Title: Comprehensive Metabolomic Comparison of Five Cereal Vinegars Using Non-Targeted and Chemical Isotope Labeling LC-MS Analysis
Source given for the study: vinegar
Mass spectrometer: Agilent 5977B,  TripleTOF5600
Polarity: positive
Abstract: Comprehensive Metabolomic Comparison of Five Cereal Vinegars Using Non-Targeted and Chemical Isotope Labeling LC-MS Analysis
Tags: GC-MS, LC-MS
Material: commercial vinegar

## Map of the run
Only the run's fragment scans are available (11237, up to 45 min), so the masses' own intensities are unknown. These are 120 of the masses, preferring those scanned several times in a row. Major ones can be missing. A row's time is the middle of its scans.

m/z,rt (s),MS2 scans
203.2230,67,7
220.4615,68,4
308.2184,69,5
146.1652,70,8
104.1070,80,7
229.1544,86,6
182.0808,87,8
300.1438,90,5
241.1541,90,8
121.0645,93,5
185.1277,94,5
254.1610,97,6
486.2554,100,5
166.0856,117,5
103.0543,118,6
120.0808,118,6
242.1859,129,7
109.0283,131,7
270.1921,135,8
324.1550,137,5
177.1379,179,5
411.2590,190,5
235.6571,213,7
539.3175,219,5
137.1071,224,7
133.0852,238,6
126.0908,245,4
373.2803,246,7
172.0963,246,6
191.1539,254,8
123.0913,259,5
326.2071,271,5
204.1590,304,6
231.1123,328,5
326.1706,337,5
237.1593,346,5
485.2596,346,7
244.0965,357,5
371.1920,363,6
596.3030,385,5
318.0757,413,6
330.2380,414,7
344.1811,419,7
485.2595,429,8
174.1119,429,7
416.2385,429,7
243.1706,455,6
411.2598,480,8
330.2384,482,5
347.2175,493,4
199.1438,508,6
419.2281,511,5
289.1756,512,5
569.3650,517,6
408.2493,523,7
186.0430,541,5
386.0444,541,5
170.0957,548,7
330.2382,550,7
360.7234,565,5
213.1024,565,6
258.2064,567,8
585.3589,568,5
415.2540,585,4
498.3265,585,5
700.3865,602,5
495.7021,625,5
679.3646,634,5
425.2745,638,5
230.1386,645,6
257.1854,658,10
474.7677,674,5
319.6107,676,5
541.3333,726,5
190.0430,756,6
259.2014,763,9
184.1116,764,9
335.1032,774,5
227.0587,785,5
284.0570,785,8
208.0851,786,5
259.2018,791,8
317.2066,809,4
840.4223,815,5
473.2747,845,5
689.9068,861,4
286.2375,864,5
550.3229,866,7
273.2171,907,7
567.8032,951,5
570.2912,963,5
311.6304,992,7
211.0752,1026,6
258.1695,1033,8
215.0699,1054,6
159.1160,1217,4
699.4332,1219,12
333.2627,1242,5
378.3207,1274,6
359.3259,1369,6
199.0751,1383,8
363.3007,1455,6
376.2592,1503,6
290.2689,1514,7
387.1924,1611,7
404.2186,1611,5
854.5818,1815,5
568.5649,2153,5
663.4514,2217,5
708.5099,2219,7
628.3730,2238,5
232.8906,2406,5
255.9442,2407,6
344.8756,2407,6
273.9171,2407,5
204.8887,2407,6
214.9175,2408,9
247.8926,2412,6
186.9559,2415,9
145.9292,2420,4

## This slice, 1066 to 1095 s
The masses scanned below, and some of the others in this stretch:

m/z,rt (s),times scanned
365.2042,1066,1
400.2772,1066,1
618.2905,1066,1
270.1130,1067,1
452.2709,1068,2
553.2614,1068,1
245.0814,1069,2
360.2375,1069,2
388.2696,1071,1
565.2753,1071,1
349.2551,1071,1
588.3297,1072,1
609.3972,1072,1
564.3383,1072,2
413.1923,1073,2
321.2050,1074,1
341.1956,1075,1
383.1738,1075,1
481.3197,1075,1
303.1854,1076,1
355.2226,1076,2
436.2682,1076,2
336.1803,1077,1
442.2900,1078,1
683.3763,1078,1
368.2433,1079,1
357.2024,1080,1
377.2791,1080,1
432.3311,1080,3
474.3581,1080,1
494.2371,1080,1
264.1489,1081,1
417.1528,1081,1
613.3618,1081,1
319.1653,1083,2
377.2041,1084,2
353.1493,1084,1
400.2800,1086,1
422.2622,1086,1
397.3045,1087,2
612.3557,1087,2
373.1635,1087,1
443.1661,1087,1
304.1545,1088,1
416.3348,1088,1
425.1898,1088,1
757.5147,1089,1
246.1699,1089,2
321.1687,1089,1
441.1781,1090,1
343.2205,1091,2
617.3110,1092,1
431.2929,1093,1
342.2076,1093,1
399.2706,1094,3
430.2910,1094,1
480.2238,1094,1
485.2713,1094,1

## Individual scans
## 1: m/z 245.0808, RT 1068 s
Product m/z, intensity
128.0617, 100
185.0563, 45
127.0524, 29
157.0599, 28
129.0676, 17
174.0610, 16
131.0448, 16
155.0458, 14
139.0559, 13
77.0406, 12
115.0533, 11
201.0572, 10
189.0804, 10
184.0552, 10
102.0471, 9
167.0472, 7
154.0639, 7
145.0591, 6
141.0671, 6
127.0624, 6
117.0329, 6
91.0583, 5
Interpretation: Ion C14H13O4+, likely [M+H]+ of C14H12O4; structure open. Much of the strong signal is not assigned to this ion.

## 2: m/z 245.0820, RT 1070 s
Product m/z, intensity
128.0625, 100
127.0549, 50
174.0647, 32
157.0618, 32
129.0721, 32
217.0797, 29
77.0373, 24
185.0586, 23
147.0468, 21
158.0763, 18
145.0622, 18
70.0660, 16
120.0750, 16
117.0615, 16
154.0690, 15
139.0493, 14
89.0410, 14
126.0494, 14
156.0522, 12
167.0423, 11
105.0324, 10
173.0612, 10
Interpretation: By mass alone: 127.0549 C10H7+, 70.0660 C4H8N+. No formula scored well. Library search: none.

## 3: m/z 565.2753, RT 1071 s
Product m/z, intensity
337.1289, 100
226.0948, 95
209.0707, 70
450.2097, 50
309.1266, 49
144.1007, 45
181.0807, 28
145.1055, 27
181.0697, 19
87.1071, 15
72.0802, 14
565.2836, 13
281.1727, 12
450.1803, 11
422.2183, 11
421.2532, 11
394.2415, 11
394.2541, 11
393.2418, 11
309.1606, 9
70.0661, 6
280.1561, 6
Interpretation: By mass alone: 72.0802 C4H10N+, 70.0661 C4H8N+. No formula scored well. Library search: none.

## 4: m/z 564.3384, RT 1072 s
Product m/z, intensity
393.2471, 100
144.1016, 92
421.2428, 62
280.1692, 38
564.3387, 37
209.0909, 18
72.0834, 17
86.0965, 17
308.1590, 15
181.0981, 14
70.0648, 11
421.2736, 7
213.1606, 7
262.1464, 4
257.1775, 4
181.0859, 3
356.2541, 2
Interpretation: Ion C28H46N5O7+, likely [M+H]+ of C28H45N5O7; structure open. Confidence 0.91. Class: Polypeptides.
Assigned peaks:
m/z 70.0648 C4H8N+
m/z 86.0965 C5H12N+
m/z 144.1016 C7H14NO2+
m/z 181.0981 C9H13N2O2+
m/z 213.1606 C11H21N2O2+
m/z 280.1692 C19H22NO+
m/z 421.2428 C21H33N4O5+
m/z 564.3387 precursor

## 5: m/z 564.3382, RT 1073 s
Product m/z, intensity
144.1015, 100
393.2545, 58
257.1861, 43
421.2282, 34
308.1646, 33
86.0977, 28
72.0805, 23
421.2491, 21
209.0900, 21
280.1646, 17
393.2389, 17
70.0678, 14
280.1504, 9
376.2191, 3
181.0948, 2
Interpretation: Ion C28H46N5O7+, likely [M+H]+ of C28H45N5O7; structure open. Confidence 0.90. Class: Polypeptides.
Assigned peaks:
m/z 72.0805 C4H10N+
m/z 86.0977 C5H12N+
m/z 144.1015 C7H14NO2+
m/z 257.1861 C13H25N2O3+
m/z 280.1504 C10H22N3O6+
m/z 280.1646 C14H22N3O3+
m/z 308.1646 C20H22NO2+
m/z 393.2389 C21H33N2O5+
m/z 393.2545 C25H33N2O2+
m/z 421.2282 C26H31NO4+•
m/z 421.2491 C26H33N2O3+

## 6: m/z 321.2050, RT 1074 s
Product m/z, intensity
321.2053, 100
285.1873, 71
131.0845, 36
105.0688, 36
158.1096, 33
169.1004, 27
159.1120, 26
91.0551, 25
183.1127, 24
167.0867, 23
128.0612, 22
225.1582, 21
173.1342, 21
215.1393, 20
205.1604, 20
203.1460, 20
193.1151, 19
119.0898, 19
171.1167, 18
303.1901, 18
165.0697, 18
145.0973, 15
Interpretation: Ion C19H29O4+, likely [M+H]+ of C19H28O4; structure open.

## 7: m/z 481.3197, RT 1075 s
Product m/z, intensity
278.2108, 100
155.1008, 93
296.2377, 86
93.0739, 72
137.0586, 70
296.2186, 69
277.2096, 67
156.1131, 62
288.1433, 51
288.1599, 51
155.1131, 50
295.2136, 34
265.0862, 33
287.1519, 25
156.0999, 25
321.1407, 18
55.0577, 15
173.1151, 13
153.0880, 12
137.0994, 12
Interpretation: Best ion formula, uncertain: C23H46NO9+. What was isolated is the M+1 isotope of that ion.

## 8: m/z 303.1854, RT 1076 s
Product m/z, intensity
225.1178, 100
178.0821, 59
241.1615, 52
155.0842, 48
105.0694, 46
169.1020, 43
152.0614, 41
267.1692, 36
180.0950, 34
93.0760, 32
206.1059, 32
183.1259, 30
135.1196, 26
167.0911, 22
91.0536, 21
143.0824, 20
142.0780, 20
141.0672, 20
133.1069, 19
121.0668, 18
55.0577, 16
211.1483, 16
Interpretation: By mass alone: 169.1020 C13H13+, 105.0694 C8H9+. No formula scored well. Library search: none.

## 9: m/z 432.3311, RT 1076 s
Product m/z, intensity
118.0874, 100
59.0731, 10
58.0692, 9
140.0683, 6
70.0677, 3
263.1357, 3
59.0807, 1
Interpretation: By mass alone: 118.0874 C5H12NO2+. Ranked ion formulas (unconfirmed): C23H46NO6+, score 0.25. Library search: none.

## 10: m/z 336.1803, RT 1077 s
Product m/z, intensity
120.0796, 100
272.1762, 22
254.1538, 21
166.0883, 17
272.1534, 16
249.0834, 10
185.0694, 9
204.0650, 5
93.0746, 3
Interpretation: Ion formula C18H26NO5+; adduct and structure open. A better scan would help confirm this.

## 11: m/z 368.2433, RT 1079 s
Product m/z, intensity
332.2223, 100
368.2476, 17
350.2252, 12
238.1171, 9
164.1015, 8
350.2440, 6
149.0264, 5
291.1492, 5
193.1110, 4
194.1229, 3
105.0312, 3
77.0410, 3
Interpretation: Precursor loses 2 H2O to 332.2223. Ranked ion formulas (unconfirmed): C20H34NO5+, score 0.27. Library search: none.

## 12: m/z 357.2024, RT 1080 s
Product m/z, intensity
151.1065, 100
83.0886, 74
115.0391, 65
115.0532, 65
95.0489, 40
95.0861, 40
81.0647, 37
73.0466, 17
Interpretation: Best ion formula, uncertain: C20H30NaO4+. Another ion of the same compound would help confirm this.

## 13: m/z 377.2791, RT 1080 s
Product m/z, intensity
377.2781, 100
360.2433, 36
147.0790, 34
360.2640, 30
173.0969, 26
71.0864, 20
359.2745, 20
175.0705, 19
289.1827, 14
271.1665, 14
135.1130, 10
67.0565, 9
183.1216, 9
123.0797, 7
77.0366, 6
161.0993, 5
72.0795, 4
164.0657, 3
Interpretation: Best ion formula, uncertain: C22H37N2O3+.

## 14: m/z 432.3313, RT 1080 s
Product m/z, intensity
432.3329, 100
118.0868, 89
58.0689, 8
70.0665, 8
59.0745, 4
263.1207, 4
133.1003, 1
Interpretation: By mass alone: 118.0868 C5H12NO2+. Ranked ion formulas (unconfirmed): C23H46NO6+, score 0.42. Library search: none.

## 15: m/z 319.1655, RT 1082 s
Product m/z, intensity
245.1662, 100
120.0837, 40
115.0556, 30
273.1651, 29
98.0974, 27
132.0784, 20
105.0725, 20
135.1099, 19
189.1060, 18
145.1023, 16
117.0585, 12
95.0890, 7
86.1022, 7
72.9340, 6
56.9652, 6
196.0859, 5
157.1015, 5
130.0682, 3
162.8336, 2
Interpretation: Ion C17H23N2O4+, likely [M+H]+ of C17H22N2O4; structure open. A better scan would help confirm this. Confidence 0.80.
Assigned peaks:
m/z 98.0974 C6H12N+
m/z 117.0585 C8H7N+•
m/z 145.1023 C11H13+
m/z 157.1015 C12H13+
m/z 245.1662 C15H21N2O+

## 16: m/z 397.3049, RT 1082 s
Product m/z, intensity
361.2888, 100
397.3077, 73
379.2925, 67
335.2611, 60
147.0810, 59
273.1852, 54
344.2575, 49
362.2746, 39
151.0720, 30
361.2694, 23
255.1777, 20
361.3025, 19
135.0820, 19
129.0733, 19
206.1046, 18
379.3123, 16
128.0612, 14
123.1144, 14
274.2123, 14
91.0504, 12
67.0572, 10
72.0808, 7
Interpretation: Best ion formula, uncertain: C22H41N2O4+. The call may need more than this one scan.

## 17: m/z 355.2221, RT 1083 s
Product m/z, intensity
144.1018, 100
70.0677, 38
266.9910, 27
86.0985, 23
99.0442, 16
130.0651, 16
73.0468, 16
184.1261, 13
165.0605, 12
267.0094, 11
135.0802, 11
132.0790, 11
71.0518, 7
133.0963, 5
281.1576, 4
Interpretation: Best ion formula, uncertain: C18H31N2O5+. Confidence 0.86.
Assigned peaks:
m/z 99.0442 C5H7O2+
m/z 130.0651 C9H8N+
m/z 133.0963 C5H13N2O2+
m/z 135.0802 C9H11O+
m/z 144.1018 C7H14NO2+
m/z 184.1261 C14H16+•

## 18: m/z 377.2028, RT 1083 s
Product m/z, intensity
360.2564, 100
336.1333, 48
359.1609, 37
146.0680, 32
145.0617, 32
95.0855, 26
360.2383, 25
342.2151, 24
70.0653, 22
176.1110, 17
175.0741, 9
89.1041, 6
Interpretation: By mass alone: 95.0855 C7H11+, 70.0653 C4H8N+. No formula scored well. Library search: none.

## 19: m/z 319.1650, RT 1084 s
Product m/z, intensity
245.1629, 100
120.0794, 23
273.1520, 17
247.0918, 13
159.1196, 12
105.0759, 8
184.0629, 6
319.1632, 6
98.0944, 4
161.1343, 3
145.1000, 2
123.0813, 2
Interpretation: Ranked ion formulas (unconfirmed): C17H23N2O4+, score 0.24. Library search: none.

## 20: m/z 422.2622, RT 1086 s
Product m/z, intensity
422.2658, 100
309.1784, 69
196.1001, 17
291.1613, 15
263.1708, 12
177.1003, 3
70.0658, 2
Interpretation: Ion C20H37N3NaO5+, likely [M+Na]+ of C20H37N3O5; structure open. A better scan would help confirm this. Confidence 0.84.
Assigned peaks:
m/z 177.1003 C8H14N2NaO+
m/z 196.1001 C13H12N2+•
m/z 291.1613 C17H23O4+
m/z 309.1784 C14H26N2NaO4+
m/z 422.2658 precursor

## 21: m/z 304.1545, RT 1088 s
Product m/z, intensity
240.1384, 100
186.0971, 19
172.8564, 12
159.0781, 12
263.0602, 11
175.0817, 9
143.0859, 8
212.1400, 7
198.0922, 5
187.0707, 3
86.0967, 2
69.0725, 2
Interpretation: Best ion formula, uncertain: C17H22NO4+. A better scan would help confirm this. Confidence 0.76.
Assigned peaks:
m/z 143.0859 C11H11+
m/z 198.0922 C13H12NO+
m/z 240.1384 C16H18NO+

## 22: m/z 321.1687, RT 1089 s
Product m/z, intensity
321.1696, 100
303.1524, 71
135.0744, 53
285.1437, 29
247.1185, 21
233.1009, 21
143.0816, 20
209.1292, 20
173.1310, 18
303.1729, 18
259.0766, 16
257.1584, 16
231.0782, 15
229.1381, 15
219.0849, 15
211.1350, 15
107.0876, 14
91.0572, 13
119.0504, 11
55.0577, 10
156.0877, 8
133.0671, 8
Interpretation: By mass alone: 143.0816 C6H11N2O2+. No formula scored well. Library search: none.

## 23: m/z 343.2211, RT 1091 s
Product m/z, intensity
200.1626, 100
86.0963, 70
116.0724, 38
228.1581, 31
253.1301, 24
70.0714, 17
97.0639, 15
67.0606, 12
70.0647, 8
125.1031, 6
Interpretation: By mass alone: 86.0963 C5H12N+, 70.0647 C4H8N+. No formula scored well. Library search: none.

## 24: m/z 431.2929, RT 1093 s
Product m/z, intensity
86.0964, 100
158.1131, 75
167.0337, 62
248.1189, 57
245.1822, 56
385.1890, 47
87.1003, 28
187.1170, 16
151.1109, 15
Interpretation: By mass alone: 86.0964 C5H12N+. Ranked ion formulas (unconfirmed): C22H43N2O4S+, score 0.09. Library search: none.

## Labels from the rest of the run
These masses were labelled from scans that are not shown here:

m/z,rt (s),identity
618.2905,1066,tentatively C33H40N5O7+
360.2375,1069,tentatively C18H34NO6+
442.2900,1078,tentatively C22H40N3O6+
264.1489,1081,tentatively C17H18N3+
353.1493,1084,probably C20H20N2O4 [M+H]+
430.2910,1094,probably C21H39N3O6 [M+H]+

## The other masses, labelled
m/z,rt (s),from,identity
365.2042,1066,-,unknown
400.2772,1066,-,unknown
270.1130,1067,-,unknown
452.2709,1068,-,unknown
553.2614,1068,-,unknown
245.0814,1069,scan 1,probably C14H12O4 [M+H]+ (the spectrum may be mixed)
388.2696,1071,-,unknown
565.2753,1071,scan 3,unknown
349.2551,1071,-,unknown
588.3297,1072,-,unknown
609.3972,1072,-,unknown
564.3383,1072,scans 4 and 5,probably C28H45N5O7 [M+H]+
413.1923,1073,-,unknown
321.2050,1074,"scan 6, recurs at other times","probably C19H28O4 [M+H]+ (perhaps background, or a peak's tail)"
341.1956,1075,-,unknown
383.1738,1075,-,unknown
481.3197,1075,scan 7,perhaps an isotope peak of C23H46NO9+
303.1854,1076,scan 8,unknown
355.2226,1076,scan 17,tentatively C18H31N2O5+
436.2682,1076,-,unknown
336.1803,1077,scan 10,probably C18H26NO5+
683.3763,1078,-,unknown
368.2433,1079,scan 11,unknown
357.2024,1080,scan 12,tentatively C20H30NaO4+
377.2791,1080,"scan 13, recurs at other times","tentatively C22H37N2O3+ (perhaps background, or a peak's tail)"
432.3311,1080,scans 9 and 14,unknown
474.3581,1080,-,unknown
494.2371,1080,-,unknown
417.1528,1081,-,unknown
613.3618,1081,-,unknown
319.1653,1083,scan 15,probably C17H22N2O4 [M+H]+
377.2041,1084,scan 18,unknown
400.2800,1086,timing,probably [M+H]+ of the molecule that gives 422.2622 (C20H37N3O5)
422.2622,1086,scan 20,probably C20H37N3O5 [M+Na]+
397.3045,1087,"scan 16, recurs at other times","tentatively C22H41N2O4+ (perhaps background, or a peak's tail)"
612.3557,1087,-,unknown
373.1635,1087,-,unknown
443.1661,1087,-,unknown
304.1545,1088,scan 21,tentatively C17H22NO4+
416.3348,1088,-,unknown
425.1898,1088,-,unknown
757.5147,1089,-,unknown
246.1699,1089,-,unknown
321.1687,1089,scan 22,unknown
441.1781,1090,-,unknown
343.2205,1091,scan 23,unknown
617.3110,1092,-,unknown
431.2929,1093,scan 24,unknown
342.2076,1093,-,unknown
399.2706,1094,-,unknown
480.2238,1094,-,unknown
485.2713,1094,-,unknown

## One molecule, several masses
- At 1086 s, 2 masses probably come from one molecule, C20H37N3O5: 422.2622 [M+Na]+ and 400.2800 [M+H]+.